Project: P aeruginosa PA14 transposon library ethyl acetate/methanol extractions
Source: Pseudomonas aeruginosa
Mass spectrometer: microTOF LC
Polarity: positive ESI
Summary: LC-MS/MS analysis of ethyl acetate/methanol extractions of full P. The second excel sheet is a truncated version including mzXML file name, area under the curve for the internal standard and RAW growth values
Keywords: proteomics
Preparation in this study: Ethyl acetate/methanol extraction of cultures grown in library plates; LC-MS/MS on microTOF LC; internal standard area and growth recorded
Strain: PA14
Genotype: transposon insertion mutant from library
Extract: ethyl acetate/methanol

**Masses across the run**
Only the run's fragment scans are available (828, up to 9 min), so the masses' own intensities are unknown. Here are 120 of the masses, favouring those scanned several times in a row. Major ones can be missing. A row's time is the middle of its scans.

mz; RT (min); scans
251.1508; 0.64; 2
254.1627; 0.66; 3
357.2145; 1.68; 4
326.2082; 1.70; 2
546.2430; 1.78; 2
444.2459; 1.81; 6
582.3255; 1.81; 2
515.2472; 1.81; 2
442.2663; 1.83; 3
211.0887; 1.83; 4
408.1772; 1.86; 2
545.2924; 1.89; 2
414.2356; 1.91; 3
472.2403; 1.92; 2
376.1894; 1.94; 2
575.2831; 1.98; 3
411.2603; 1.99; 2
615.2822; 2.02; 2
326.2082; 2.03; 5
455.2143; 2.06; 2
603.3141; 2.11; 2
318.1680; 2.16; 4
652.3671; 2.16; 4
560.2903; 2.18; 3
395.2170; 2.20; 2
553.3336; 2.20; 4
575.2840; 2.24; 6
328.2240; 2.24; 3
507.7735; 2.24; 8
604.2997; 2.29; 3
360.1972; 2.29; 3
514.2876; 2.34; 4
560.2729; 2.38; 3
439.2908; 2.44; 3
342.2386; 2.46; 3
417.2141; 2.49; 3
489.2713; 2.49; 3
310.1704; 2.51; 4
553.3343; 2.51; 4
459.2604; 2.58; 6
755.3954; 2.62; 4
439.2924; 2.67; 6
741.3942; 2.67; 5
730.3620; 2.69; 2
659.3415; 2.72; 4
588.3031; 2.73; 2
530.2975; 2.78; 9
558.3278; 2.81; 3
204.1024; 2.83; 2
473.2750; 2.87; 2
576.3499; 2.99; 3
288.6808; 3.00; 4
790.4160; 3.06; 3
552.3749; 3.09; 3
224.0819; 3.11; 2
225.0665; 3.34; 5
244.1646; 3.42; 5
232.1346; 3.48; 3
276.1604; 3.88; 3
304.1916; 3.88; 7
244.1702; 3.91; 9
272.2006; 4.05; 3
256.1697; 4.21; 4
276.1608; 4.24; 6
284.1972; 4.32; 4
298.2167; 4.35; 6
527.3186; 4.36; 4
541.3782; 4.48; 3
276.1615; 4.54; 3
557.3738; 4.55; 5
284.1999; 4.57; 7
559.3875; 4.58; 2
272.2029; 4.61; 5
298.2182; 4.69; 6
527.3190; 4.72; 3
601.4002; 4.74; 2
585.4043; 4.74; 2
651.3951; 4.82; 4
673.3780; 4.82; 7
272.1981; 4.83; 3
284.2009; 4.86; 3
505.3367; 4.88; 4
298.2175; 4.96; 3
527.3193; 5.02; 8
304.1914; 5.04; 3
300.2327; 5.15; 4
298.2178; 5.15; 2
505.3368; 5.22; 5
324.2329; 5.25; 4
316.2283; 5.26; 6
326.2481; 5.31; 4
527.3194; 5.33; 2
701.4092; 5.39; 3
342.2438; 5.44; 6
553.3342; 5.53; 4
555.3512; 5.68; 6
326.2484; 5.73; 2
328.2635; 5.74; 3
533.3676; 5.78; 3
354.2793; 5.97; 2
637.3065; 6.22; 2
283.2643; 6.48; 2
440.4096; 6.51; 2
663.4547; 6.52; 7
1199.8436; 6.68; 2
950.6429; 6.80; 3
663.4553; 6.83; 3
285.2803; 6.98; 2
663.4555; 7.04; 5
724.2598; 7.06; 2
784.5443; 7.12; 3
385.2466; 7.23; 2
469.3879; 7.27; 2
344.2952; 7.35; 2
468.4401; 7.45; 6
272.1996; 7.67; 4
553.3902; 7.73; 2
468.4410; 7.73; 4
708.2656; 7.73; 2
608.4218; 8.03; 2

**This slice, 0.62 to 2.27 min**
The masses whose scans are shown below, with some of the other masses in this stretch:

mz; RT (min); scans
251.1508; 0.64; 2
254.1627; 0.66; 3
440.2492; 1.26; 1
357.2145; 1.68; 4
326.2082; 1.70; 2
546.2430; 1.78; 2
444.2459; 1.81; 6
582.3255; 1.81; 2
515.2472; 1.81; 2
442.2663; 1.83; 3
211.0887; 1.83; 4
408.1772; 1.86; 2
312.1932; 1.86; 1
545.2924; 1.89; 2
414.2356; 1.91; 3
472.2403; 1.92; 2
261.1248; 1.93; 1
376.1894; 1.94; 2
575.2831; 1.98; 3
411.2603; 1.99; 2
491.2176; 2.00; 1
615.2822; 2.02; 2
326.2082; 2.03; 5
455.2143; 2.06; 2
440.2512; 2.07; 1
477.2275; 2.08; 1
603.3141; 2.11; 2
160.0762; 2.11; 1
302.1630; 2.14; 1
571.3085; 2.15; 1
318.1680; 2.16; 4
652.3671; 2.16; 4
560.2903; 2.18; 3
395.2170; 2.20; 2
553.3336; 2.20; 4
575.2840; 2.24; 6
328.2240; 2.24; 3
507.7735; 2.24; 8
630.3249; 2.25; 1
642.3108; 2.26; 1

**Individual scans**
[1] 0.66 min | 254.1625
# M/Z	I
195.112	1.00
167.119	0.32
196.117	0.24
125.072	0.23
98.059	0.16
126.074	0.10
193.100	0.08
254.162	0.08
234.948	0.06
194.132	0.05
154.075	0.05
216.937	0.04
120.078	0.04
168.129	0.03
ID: Assigned product ions: 195.112 C10H15N2O2+, 167.119 C9H15N2O+, 125.072 C6H9N2O+, 120.078 C3H10N3O2+, 98.059 C5H8NO+. [M+H]+ of C11H19N5O2; a weak lead is Verpacamide A, NC(N)=NCCCC1NC(=O)C2CCCN2C1=O or something close to it. Class: Carboxylic acids and derivatives.

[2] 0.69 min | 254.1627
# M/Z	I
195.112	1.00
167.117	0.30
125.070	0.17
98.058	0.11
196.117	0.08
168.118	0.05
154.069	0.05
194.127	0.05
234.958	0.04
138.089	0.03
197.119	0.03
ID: Tentative composition C11H20N5O2+. This scan alone may not settle the call.
Structure candidates for C11H19N5O2 [M+H]+, most likely first:
- Verpacamide A, NC(N)=NCCCC1NC(=O)C2CCCN2C1=O 0.17
- not listed 0.83

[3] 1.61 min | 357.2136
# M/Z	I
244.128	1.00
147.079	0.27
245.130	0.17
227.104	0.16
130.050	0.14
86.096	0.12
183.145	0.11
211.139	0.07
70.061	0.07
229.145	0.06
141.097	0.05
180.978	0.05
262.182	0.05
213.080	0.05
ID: Assigned ions: 244.128 C10H18N3O4+, 130.050 C5H8NO3+. [M+H]+ of C16H28N4O5; a weak lead is Ile-Pro-Gln, CCC(C)C(N)C(=O)N1CCCC1C(=O)NC(CCC(N)=O)C(=O)O or something close to it.
Structure candidates for C16H28N4O5 [M+H]+, most likely first:
- Ile-Pro-Gln, CCC(C)C(N)C(=O)N1CCCC1C(=O)NC(CCC(N)=O)C(=O)O 0.38
- Leu-Pro-Gln, CC(C)CC(N)C(=O)N1CCCC1C(=O)NC(CCC(N)=O)C(=O)O 0.20
- not listed 0.42

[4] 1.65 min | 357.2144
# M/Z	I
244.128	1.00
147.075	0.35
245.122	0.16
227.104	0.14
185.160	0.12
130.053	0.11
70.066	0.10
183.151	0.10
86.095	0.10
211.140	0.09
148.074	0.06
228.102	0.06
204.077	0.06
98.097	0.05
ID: Assigned ions: 245.122 C9H17N4O4+, 244.128 C10H18N3O4+, 147.075 C5H11N2O3+. [M+H]+ of C16H28N4O5; a weak lead is Ile-Pro-Gln, CCC(C)C(N)C(=O)N1CCCC1C(=O)NC(CCC(N)=O)C(=O)O or something close to it.
Structure candidates for C16H28N4O5 [M+H]+, most likely first:
- Ile-Pro-Gln, CCC(C)C(N)C(=O)N1CCCC1C(=O)NC(CCC(N)=O)C(=O)O 0.38
- Leu-Pro-Gln, CC(C)CC(N)C(=O)N1CCCC1C(=O)NC(CCC(N)=O)C(=O)O 0.20
- not listed 0.42

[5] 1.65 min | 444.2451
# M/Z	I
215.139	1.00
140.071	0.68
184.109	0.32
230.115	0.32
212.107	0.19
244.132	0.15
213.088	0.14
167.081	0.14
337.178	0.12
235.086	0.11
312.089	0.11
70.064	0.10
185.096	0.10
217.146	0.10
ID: Ion C19H34N5O7+, likely [M+H]+ of C19H33N5O7; structure open. This scan alone may not settle the call.

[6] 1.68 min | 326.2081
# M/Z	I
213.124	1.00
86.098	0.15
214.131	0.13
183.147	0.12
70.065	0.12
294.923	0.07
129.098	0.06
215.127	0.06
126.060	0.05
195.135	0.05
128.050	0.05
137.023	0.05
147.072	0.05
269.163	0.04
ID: [M+H]+ of C16H27N3O4; a weak lead is Ile-Pro-Pro, CCC(C)C(N)C(=O)N1CCCC1C(=O)N1CCCC1C(=O)O or something close to it. Class: Polypeptides.
Structure candidates for C16H27N3O4 [M+H]+, most likely first:
- Ile-Pro-Pro, CCC(C)C(N)C(=O)N1CCCC1C(=O)N1CCCC1C(=O)O 0.34
- Leu-Pro-Pro, CC(C)CC(N)C(=O)N1CCCC1C(=O)N1CCCC1C(=O)O 0.30
- not listed 0.36

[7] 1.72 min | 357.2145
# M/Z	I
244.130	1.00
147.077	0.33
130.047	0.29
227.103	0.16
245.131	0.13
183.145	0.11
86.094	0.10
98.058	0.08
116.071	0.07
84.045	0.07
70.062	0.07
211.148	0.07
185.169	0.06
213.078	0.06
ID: Assigned product ions: 244.130 C10H18N3O4+, 147.077 C5H11N2O3+. [M+H]+ of C16H28N4O5; a weak lead is Ile-Pro-Gln, CCC(C)C(N)C(=O)N1CCCC1C(=O)NC(CCC(N)=O)C(=O)O or something close to it.
Structure candidates for C16H28N4O5 [M+H]+, most likely first:
- Ile-Pro-Gln, CCC(C)C(N)C(=O)N1CCCC1C(=O)NC(CCC(N)=O)C(=O)O 0.38
- Leu-Pro-Gln, CC(C)CC(N)C(=O)N1CCCC1C(=O)NC(CCC(N)=O)C(=O)O 0.20
- not listed 0.42

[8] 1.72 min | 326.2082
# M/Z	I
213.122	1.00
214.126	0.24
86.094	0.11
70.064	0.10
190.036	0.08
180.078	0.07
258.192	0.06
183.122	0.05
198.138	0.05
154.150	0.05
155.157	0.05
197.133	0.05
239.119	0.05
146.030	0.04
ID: Peaks explained: 213.122 C10H17N2O3+, 70.064 C4H8N+. [M+H]+ of C16H27N3O4; a weak lead is Ile-Pro-Pro, CCC(C)C(N)C(=O)N1CCCC1C(=O)N1CCCC1C(=O)O or something close to it.
Structure candidates for C16H27N3O4 [M+H]+, most likely first:
- Ile-Pro-Pro, CCC(C)C(N)C(=O)N1CCCC1C(=O)N1CCCC1C(=O)O 0.36
- Leu-Pro-Pro, CC(C)CC(N)C(=O)N1CCCC1C(=O)N1CCCC1C(=O)O 0.21
- not listed 0.43

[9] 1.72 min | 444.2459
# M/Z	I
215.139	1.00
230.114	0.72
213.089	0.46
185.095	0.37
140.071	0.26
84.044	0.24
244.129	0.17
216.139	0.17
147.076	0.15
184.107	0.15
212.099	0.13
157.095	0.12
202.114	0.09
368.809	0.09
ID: Fragment formulas: 230.114 C9H16N3O4+, 215.139 C10H19N2O3+, 140.071 C7H10NO2+, 84.044 C4H6NO+. Ion C19H34N5O7+, likely [M+H]+ of C19H33N5O7; structure open.
Structure candidates for C19H33N5O7 [M+H]+, most likely first:
- CC(C)C(NC(=O)C1CCCN1C(=O)C(NC(=O)C(N)CCC(N)=O)C(C)O)C(=O)O (in silico) 0.14
- CC(C)C(NC(=O)C1CCCN1C(=O)C(CCC(N)=O)NC(=O)C(N)C(C)O)C(=O)O (in silico) 0.03
- not listed 0.83

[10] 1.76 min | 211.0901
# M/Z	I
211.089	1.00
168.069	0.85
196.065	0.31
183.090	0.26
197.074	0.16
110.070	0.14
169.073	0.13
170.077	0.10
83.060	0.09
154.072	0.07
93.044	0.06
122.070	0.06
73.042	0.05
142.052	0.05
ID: Tentative composition C10H15N2OS+. This ion alone may not settle the call.

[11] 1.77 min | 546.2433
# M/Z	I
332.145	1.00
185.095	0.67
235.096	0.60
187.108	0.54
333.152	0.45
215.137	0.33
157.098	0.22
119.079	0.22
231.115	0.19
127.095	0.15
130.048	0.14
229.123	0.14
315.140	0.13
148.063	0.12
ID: Ion C22H36N5O11+, likely [M+H]+ of C22H35N5O11; structure open. Class: Polypeptides. This scan alone may not settle the call.
Structure candidates for C22H35N5O11 [M+H]+, most likely first:
- CC(C)C(NC(=O)C(N)CC(=O)O)C(=O)N1CCCC1C(=O)NC(CO)C(=O)NC(CCC(=O)O)C(=O)O (in silico) 0.17
- not listed 0.83

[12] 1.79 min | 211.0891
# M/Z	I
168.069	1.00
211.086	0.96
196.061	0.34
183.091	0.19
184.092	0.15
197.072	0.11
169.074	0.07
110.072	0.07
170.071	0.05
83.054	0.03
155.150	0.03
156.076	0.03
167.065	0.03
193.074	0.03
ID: Fragment formulas: 197.072 C12H9N2O+, 183.091 C12H11N2+. Likely Pyocyanin, C[n+]1c2ccccc2nc2c([O-])cccc21 (C13H10N2O, [M+H]+). Class: Diazanaphthalenes.
Structure candidates for C13H10N2O [M+H]+, most likely first:
- Pyocyanin, C[n+]1c2ccccc2nc2c([O-])cccc21 0.88
- not listed 0.12

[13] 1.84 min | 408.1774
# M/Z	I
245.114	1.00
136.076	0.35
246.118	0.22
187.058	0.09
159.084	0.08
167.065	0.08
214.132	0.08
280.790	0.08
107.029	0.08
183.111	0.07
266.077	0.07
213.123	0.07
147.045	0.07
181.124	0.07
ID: Fragment formulas: 245.114 C10H17N2O5+, 167.065 C4H11N2O5+, 136.076 C8H10NO+. Tentative composition C19H26N3O7+.
Structure candidates for C19H25N3O7 [M+H]+, most likely first:
- Tyr-Pro-Glu, NC(Cc1ccc(O)cc1)C(=O)N1CCCC1C(=O)NC(CCC(=O)O)C(=O)O 0.21
- not listed 0.79

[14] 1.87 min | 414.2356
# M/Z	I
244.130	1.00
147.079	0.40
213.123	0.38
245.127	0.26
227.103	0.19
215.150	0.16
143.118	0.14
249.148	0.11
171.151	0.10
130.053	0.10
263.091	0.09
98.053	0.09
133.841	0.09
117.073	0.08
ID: Ion C18H32N5O6+, likely [M+H]+ of C18H31N5O6; structure open. Class: Polypeptides. This scan alone may not settle the call.

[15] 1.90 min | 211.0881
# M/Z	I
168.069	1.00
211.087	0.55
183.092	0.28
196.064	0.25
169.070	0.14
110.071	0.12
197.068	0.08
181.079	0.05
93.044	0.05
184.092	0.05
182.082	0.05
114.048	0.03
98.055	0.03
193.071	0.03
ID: Losses from the precursor: CO to 183.092. Peaks explained: 183.092 C12H11N2+, 93.044 C5H5N2+. Likely Pyocyanin, C[n+]1c2ccccc2nc2c([O-])cccc21 (C13H10N2O, [M+H]+). Class: Diazanaphthalenes.
Structure candidates for C13H10N2O [M+H]+, most likely first:
- Pyocyanin, C[n+]1c2ccccc2nc2c([O-])cccc21 0.88
- not listed 0.12

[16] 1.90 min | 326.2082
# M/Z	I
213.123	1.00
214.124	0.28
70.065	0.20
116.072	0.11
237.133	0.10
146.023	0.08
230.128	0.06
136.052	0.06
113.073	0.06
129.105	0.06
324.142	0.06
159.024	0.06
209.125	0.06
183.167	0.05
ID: Assigned product ions: 230.128 C13H16N3O+, 213.123 C10H17N2O3+, 116.072 C5H10NO2+, 70.065 C4H8N+. Ion C16H28N3O4+, likely [M+H]+ of C16H27N3O4; structure open.
Structure candidates for C16H27N3O4 [M+H]+, most likely first:
- Ile-Pro-Pro, CCC(C)C(N)C(=O)N1CCCC1C(=O)N1CCCC1C(=O)O 0.38
- Leu-Pro-Pro, CC(C)CC(N)C(=O)N1CCCC1C(=O)N1CCCC1C(=O)O 0.27
- not listed 0.35

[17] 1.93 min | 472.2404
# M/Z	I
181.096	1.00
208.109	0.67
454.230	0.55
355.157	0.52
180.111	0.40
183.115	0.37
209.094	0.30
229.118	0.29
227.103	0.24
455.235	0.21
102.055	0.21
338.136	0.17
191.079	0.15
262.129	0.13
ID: Losses from the precursor: H2O to 454.230. Tentative composition C20H34N5O8+. This scan alone may not settle the call.

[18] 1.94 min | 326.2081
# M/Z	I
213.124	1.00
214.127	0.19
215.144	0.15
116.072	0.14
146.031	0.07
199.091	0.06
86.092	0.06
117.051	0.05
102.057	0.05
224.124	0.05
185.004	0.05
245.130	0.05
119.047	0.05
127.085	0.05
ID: Peaks explained: 215.144 C15H19O+, 213.124 C10H17N2O3+. Tentative composition C16H28N3O4+.
Structure candidates for C16H27N3O4 [M+H]+, most likely first:
- Ile-Pro-Pro, CCC(C)C(N)C(=O)N1CCCC1C(=O)N1CCCC1C(=O)O 0.38
- Leu-Pro-Pro, CC(C)CC(N)C(=O)N1CCCC1C(=O)N1CCCC1C(=O)O 0.14
- not listed 0.48

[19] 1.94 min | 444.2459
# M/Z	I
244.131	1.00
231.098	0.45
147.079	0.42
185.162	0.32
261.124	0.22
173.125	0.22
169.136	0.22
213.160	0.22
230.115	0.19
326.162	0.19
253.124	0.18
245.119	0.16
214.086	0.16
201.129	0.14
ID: Ion C19H34N5O7+, likely [M+H]+ of C19H33N5O7; structure open. This scan alone may not settle the call.
Structure candidates for C19H33N5O7 [M+H]+, most likely first:
- CC(C)C(NC(=O)C(N)C(C)O)C(=O)N1CCCC1C(=O)NC(CCC(N)=O)C(=O)O (in silico) 0.07
- CCC(C)C(NC(=O)C(N)CO)C(=O)N1CCCC1C(=O)NC(CCC(N)=O)C(=O)O (in silico) 0.05
- not listed 0.88

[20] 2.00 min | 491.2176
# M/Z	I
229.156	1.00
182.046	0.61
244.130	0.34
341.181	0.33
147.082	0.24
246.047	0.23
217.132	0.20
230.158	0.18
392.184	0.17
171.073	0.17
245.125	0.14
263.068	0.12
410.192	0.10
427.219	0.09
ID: Fragments: 245.125 C9H17N4O4+, 244.130 C10H18N3O4+, 182.046 C8H8NO4+. Ion C20H35N4O8S+, likely [M+H]+ of C20H34N4O8S; structure open. Class: Polypeptides.

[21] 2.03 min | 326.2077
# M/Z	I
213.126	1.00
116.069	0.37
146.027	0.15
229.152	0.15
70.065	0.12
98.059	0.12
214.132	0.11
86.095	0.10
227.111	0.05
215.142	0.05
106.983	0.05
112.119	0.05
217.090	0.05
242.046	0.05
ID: Tentative composition C16H28N3O4+. This scan alone may not settle the call.
Structure candidates for C16H27N3O4 [M+H]+, most likely first:
- Ile-Pro-Pro, CCC(C)C(N)C(=O)N1CCCC1C(=O)N1CCCC1C(=O)O 0.23
- Leu-Pro-Pro, CC(C)CC(N)C(=O)N1CCCC1C(=O)N1CCCC1C(=O)O 0.22
- not listed 0.55

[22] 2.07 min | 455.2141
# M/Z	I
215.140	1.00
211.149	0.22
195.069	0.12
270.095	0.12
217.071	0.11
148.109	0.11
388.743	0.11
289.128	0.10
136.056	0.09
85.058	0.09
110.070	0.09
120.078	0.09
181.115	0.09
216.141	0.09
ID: Ion C20H31N4O8+, likely [M+H]+ of C20H30N4O8; structure open. This scan alone may not settle the call.
Structure candidates for C20H30N4O8 [M+H]+, most likely first:
- CC(C)C(NC(=O)C1CCCN1C(=O)C(CCC(=O)O)NC(=O)C1CCC(=O)N1)C(=O)O (in silico) 0.13
- not listed 0.87

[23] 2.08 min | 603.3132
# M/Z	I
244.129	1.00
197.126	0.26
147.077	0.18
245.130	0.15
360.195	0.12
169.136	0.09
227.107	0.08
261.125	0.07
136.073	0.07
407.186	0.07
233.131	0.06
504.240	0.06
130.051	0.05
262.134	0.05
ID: Tentative composition C29H43N6O8+. This scan alone may not settle the call.
Structure candidates for C29H42N6O8 [M+H]+, most likely first:
- CC(C)C(N)C(=O)N1CCCC1C(=O)NC(Cc1ccc(O)cc1)C(=O)N1CCCC1C(=O)NC(CCC(N)=O)C(=O)O 0.21
- not listed 0.79

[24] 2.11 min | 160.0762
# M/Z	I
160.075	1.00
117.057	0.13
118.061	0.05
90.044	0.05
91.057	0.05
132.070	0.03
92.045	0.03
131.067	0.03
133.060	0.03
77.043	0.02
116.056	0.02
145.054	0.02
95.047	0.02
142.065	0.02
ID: Losses from the precursor: H2O to 142.065. Ion formula C10H10NO+; adduct and structure open. This scan alone may not settle the call.

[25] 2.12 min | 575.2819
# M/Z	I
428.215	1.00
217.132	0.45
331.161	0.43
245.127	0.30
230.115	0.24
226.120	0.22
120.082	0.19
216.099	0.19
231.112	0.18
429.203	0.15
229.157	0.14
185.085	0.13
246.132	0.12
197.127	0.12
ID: [M+H]+ of C27H38N6O8; a weak lead is NC(=O)CCC(NC(=O)C1CCCN1C(=O)C1CCCN1C(=O)C(N)Cc1ccccc1)C(=O)NC(CO)C(=O)O or something close to it. Class: Polypeptides. This scan alone may not settle the call.

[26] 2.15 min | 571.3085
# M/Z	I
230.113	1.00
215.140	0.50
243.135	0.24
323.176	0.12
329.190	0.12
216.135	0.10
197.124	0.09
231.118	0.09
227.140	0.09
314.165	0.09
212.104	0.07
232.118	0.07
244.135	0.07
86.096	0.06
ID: Ion C25H43N6O9+, likely [M+H]+ of C25H42N6O9; structure open. This scan alone may not settle the call.
Structure candidates for C25H42N6O9 [M+H]+, most likely first:
- CCC(C)C(NC(=O)C(N)CCC(=O)O)C(=O)NC(C(=O)N1CCCC1C(=O)NC(CC(N)=O)C(=O)O)C(C)C 0.40
- not listed 0.60

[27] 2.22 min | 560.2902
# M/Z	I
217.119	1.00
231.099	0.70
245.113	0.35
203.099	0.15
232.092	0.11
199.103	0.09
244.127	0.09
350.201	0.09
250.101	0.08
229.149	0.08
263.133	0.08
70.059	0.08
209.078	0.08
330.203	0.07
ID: Ion C24H42N5O10+, likely [M+H]+ of C24H41N5O10; structure open. Class: Polypeptides. This scan alone may not settle the call.
Structure candidates for C24H41N5O10 [M+H]+, most likely first:
- CCC(C)C(NC(=O)C(CCC(=O)O)NC(=O)C(N)C(C)O)C(=O)N1CCCC1C(=O)NC(C(=O)O)C(C)O (in silico) 0.11
- CC(C)CC(NC(=O)C(CCC(=O)O)NC(=O)C(N)C(C)O)C(=O)N1CCCC1C(=O)NC(C(=O)O)C(C)O (in silico) 0.07
- not listed 0.82

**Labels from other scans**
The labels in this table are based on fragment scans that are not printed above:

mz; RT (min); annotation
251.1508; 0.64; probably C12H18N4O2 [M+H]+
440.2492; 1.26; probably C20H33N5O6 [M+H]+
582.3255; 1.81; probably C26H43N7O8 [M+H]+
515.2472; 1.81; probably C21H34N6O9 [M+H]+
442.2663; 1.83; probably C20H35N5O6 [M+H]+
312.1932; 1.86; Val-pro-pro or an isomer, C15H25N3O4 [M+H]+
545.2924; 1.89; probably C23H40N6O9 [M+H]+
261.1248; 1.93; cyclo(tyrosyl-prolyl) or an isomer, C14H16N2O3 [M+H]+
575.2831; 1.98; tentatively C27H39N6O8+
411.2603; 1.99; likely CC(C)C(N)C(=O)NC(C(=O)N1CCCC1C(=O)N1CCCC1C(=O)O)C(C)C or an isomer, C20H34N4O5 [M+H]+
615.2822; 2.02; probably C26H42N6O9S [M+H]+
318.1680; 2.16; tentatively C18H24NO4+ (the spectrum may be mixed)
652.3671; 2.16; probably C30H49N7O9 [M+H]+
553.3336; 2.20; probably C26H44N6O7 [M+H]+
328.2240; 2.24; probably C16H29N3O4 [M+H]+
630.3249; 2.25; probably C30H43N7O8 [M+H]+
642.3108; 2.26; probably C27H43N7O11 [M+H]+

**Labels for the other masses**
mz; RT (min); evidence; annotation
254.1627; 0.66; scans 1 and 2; tentatively Verpacamide A or an isomer, C11H19N5O2 [M+H]+
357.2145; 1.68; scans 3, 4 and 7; tentatively Ile-Pro-Gln or an isomer, C16H28N4O5 [M+H]+
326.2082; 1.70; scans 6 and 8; tentatively Ile-Pro-Pro or an isomer, C16H27N3O4 [M+H]+
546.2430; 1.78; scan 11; probably C22H35N5O11 [M+H]+
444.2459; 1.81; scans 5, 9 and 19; probably C19H33N5O7 [M+H]+
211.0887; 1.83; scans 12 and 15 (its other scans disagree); likely Pyocyanin, C13H10N2O [M+H]+
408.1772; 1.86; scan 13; tentatively C19H26N3O7+
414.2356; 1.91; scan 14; probably C18H31N5O6 [M+H]+
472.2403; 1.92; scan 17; tentatively C20H34N5O8+
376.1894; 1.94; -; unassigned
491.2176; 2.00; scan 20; probably C20H34N4O8S [M+H]+
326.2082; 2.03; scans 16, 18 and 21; probably C16H27N3O4 [M+H]+
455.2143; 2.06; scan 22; probably C20H30N4O8 [M+H]+
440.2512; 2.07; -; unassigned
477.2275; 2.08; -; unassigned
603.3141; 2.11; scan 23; tentatively C29H43N6O8+
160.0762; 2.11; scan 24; probably C10H10NO+
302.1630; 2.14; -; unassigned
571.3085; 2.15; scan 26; probably C25H42N6O9 [M+H]+
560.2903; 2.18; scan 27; probably C24H41N5O10 [M+H]+
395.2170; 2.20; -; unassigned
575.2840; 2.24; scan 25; tentatively NC(=O)CCC(NC(=O)C1CCCN1C(=O)C1CCCN1C(=O)C(N)Cc1ccccc1)C(=O)NC(CO)C(=O)O or an isomer, C27H38N6O8 [M+H]+
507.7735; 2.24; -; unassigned